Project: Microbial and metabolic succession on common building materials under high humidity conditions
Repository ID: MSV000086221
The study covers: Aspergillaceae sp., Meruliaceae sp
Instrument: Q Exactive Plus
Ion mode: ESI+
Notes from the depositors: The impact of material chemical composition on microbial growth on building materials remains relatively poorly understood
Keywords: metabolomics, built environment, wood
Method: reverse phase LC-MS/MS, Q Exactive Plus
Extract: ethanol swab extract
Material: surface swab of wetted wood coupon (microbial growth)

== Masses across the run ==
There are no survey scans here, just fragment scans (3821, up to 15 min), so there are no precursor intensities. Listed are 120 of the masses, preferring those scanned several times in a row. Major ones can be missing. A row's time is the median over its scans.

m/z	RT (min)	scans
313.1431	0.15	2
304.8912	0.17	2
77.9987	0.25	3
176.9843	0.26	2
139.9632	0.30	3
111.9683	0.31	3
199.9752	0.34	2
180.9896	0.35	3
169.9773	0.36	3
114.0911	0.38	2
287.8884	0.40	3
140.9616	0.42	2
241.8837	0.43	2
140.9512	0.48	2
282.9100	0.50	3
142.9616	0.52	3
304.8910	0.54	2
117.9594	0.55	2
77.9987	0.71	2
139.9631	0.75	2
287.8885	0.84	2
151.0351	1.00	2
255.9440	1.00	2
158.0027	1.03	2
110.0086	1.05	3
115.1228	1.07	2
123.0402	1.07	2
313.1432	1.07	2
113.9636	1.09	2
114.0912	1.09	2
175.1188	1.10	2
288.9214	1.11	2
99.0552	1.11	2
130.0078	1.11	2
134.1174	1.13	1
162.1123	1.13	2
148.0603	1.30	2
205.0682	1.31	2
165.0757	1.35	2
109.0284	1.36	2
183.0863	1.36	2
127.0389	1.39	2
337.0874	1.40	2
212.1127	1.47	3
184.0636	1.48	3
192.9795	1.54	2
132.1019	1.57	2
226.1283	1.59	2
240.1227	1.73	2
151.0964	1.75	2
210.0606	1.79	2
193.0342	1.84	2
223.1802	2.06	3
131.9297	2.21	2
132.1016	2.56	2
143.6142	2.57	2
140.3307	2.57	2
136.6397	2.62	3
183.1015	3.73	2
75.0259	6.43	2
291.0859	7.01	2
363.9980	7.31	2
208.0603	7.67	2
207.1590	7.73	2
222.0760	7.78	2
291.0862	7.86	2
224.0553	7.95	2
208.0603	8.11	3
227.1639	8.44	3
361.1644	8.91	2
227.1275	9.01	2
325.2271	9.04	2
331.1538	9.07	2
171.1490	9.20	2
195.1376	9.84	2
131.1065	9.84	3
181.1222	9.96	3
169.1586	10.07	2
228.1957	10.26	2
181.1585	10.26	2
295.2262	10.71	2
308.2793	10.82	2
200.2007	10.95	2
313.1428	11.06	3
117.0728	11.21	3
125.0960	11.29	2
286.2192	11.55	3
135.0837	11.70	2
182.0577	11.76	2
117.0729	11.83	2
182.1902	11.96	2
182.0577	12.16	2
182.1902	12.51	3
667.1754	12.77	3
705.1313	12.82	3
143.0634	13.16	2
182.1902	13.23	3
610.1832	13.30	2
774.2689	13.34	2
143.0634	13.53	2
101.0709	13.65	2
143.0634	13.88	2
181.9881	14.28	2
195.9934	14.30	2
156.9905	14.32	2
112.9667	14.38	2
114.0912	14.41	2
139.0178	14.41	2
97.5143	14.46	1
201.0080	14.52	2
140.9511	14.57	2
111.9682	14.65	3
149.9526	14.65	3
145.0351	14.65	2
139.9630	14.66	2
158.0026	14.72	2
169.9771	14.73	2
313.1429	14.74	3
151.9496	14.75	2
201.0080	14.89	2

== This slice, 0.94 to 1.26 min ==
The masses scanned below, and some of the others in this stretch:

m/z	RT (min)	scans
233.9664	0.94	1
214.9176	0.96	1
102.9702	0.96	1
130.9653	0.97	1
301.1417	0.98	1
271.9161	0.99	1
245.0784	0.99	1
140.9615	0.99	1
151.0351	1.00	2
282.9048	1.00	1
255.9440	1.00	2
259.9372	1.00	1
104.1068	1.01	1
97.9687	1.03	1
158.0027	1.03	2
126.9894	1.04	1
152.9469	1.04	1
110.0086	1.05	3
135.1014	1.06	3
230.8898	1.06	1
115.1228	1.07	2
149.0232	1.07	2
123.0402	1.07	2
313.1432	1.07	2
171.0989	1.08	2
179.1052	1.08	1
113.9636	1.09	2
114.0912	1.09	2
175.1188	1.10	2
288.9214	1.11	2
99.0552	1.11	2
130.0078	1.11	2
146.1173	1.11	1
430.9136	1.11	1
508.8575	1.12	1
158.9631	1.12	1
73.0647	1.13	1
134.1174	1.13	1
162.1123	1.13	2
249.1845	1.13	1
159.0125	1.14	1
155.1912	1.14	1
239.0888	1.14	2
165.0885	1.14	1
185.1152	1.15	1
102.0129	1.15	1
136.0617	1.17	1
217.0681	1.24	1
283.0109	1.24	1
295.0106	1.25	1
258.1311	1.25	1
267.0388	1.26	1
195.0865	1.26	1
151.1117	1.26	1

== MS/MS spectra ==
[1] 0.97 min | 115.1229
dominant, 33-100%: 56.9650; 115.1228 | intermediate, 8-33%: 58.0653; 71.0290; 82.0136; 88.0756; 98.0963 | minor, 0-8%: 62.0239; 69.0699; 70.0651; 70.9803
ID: C6H15N2+; most likely C6H14N2 as [M+H]+. No structure assigned.

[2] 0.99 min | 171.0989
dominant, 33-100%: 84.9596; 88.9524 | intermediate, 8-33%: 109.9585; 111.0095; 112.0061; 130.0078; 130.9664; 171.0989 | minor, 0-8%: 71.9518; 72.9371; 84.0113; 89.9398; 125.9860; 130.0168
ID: Tentative composition C7H16NaO3+. Another ion of the same compound would help confirm this. Much of the strong signal is not assigned to this ion.

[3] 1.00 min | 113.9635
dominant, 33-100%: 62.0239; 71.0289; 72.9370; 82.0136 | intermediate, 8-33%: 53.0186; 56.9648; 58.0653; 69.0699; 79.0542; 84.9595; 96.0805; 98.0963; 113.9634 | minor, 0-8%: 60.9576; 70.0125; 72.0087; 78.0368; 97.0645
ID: No annotation.

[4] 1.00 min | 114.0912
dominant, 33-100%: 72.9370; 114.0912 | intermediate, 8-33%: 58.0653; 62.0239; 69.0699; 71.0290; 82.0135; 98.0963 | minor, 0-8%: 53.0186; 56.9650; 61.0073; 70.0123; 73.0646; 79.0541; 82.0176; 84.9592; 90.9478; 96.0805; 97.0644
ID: C6H12NO+; most likely C6H11NO as [M+H]+. No structure assigned.

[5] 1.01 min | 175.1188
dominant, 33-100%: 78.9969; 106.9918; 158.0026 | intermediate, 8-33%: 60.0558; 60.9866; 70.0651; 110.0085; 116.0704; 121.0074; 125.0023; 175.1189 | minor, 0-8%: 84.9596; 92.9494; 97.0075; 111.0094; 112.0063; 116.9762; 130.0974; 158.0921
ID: Ion formula C6H15N4O2+; adduct and structure open. Much of the strong signal is not assigned to this ion.

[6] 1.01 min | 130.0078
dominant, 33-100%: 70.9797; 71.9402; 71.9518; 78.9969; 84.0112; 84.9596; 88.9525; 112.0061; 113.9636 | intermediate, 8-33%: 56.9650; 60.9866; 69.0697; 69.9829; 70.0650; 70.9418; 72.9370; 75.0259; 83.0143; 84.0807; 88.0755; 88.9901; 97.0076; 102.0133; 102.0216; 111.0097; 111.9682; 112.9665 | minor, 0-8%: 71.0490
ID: Precursor loses CO to 102.0133.

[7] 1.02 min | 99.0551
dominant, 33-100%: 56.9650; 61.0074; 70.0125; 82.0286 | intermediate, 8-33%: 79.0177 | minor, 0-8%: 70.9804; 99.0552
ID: C4H7N2O+; most likely C4H6N2O as [M+H]+. No structure assigned. Much of the strong signal is not assigned to this ion.

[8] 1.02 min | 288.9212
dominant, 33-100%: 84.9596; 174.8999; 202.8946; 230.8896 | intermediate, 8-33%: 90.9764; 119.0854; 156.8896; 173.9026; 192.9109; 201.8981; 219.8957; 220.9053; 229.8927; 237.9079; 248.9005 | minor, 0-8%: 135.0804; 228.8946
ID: Reads as inorganic or metal-containing ion. Estimated probability 0.80.

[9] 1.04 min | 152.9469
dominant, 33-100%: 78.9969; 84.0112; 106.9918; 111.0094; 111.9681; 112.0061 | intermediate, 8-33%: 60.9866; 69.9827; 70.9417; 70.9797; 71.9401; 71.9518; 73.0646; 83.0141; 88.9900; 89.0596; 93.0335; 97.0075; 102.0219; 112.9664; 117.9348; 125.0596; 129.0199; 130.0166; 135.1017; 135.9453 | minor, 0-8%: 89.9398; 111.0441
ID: No annotation.

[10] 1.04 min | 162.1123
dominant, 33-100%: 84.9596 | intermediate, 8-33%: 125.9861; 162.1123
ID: Ion formula C7H16NO3+; adduct and structure open. Much of the strong signal is not assigned to this ion.

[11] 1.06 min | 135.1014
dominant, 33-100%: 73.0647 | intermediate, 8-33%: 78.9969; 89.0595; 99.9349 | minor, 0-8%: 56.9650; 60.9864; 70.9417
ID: C6H15O3+; most likely C6H14O3 as [M+H]+. No structure assigned. A better scan would help confirm this. Estimated probability 0.92.
Structure candidates for C6H14O3 [M+H]+, most likely first:
- 2-(2-Ethoxyethoxy)ethanol, CCOCCOCCO: 0.42
- not listed: 0.58
Fragment ions:
- 73.0647: C4H9O+
- 89.0595: C4H9O2+

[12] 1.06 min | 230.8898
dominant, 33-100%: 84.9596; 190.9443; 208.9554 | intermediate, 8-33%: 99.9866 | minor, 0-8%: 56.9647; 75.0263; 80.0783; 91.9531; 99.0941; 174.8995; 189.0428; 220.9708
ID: Reads as inorganic or metal-containing ion. Estimated probability 0.80.

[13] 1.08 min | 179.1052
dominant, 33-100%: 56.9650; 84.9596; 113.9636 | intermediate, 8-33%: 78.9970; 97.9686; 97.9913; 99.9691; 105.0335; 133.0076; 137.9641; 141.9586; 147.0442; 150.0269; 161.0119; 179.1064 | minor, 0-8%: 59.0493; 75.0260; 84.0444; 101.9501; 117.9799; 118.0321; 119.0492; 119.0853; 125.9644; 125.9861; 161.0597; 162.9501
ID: C11H15O2+; most likely C11H14O2 as [M+H]+. No structure assigned. Much of the strong signal is not assigned to this ion.

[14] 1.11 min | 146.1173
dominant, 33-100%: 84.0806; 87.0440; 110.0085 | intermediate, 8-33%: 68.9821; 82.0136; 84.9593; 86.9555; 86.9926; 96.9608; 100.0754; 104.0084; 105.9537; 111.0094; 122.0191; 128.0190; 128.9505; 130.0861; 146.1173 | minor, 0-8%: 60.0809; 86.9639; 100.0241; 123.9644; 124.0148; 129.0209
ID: Tentative composition C7H16NO2+. Much of the strong signal is not assigned to this ion.

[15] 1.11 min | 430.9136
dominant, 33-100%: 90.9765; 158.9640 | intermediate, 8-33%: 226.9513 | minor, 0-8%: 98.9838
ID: Reads as salt cluster ion. Estimated probability 0.84.

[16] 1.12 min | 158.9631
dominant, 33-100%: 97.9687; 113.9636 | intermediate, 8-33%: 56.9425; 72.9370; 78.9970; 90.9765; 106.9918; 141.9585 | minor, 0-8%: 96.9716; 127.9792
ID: Reads as salt cluster ion. Estimated probability 0.80.

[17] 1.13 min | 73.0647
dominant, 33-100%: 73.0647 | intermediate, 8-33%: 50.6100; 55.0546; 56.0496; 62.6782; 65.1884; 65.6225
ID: C4H9O+; most likely C4H8O as [M+H]+. No structure assigned.

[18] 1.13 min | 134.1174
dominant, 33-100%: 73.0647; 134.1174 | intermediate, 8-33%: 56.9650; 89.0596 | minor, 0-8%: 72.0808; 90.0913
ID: Ion formula C6H16NO2+; adduct and structure open. Estimated probability 0.95.
Fragment ions:
- 72.0808: C4H10N+
- 73.0647: C4H9O+
- 89.0596: C4H9O2+
- 90.0913: C4H12NO+
- 134.1174: C6H16NO2+ precursor

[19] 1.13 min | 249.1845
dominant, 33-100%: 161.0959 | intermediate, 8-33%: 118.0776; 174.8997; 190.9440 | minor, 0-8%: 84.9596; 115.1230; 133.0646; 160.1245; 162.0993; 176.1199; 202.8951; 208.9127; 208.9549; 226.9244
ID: C16H25O2+; most likely C16H24O2 as [M+H]+. No structure assigned. Estimated probability 0.86.
Fragment ions:
- 118.0776: C9H10+•
- 133.0646: C9H9O+
- 161.0959: C11H13O+

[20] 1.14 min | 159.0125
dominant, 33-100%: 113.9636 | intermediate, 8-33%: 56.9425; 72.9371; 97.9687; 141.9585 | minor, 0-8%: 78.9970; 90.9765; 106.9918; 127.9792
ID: Reads as inorganic or metal-containing ion. Estimated probability 0.65.

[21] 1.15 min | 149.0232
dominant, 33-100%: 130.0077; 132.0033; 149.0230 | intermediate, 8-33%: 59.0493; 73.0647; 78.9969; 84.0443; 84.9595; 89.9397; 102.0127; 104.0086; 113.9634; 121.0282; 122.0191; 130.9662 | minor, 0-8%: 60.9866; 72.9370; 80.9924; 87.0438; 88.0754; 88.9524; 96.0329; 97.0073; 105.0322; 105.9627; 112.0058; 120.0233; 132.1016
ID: Tentative composition C8H5O3+. A better scan would help confirm this. Much of the strong signal is not assigned to this ion.

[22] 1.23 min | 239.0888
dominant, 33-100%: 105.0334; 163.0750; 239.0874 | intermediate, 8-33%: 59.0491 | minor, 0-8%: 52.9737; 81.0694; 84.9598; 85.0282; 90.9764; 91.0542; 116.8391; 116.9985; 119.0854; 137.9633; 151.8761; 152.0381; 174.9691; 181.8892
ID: Tentatively Lactone G (AA-DEG), O=C1CCCCC(=O)OCCOCCO1 (C10H16O5, [M+Na]+). Another ion of the same compound would help confirm this. Estimated probability 0.62.
Fragment ions:
- 59.0491: C3H7O+
- 81.0694: C6H9+
- 85.0282: C4H5O2+
- 91.0542: C7H7+
- 105.0334: C7H5O+
- 119.0854: C9H11+
- 163.0750: C10H11O2+
- 239.0874: C10H16NaO5+ precursor

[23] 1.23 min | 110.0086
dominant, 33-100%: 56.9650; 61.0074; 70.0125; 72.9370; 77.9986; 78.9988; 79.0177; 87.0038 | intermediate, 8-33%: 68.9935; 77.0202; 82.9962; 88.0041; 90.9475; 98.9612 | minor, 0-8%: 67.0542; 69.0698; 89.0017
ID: No annotation.

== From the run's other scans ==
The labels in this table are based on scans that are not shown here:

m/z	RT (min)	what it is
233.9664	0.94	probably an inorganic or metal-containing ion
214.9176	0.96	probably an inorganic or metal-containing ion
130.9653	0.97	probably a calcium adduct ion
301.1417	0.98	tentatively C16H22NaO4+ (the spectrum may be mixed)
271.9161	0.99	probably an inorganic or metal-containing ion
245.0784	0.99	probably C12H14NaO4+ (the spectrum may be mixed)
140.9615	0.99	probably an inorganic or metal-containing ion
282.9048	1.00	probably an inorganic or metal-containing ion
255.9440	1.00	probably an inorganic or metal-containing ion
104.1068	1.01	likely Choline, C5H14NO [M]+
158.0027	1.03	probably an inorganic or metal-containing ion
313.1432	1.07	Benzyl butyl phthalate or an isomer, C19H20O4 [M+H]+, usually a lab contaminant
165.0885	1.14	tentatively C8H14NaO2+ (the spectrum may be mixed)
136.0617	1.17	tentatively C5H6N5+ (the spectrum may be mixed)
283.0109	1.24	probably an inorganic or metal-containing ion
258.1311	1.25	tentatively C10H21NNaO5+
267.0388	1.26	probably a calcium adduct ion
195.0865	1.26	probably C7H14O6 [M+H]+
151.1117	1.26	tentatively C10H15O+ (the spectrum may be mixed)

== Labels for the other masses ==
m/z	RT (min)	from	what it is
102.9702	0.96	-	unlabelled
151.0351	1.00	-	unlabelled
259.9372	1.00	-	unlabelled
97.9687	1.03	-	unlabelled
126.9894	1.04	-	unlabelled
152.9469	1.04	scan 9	unlabelled
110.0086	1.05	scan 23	unlabelled
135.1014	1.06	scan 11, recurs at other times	probably C6H14O3 [M+H]+ (perhaps background, or a peak's tail)
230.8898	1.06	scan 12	probably an inorganic or metal-containing ion
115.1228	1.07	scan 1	probably C6H14N2 [M+H]+
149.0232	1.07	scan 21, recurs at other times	tentatively C8H5O3+ (the spectrum may be mixed) (perhaps background, or a peak's tail)
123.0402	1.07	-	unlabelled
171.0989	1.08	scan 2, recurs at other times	tentatively C7H16NaO3+ (the spectrum may be mixed) (perhaps background, or a peak's tail)
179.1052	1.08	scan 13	probably C11H14O2 [M+H]+ (the spectrum may be mixed)
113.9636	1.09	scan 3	unlabelled
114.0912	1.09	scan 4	probably C6H11NO [M+H]+
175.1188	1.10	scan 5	probably C6H15N4O2+ (the spectrum may be mixed)
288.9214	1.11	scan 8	probably an inorganic or metal-containing ion
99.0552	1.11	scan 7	probably C4H6N2O [M+H]+ (the spectrum may be mixed)
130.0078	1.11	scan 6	unlabelled
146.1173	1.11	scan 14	tentatively C7H16NO2+ (the spectrum may be mixed)
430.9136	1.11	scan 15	probably a salt cluster ion
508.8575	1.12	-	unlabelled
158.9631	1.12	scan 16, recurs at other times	probably a salt cluster ion (perhaps background, or a peak's tail)
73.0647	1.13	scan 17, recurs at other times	probably C4H8O [M+H]+ (perhaps background, or a peak's tail)
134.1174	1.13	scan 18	C6H16NO2+
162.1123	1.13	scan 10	probably C7H16NO3+ (the spectrum may be mixed)
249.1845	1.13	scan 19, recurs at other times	probably C16H24O2 [M+H]+ (perhaps background, or a peak's tail)
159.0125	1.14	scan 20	probably an inorganic or metal-containing ion
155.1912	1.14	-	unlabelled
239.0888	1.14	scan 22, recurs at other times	tentatively Lactone G (AA-DEG), C10H16O5 [M+Na]+, usually a lab contaminant (perhaps background, or a peak's tail)
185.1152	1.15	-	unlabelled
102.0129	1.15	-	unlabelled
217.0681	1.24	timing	probably [M+Na]+ of the molecule that gives 195.0865 (C7H14O6)
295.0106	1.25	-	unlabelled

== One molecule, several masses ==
- At 1.26 min, 2 masses probably come from one molecule, C7H14O6: 195.0865 [M+H]+ and 217.0681 [M+Na]+.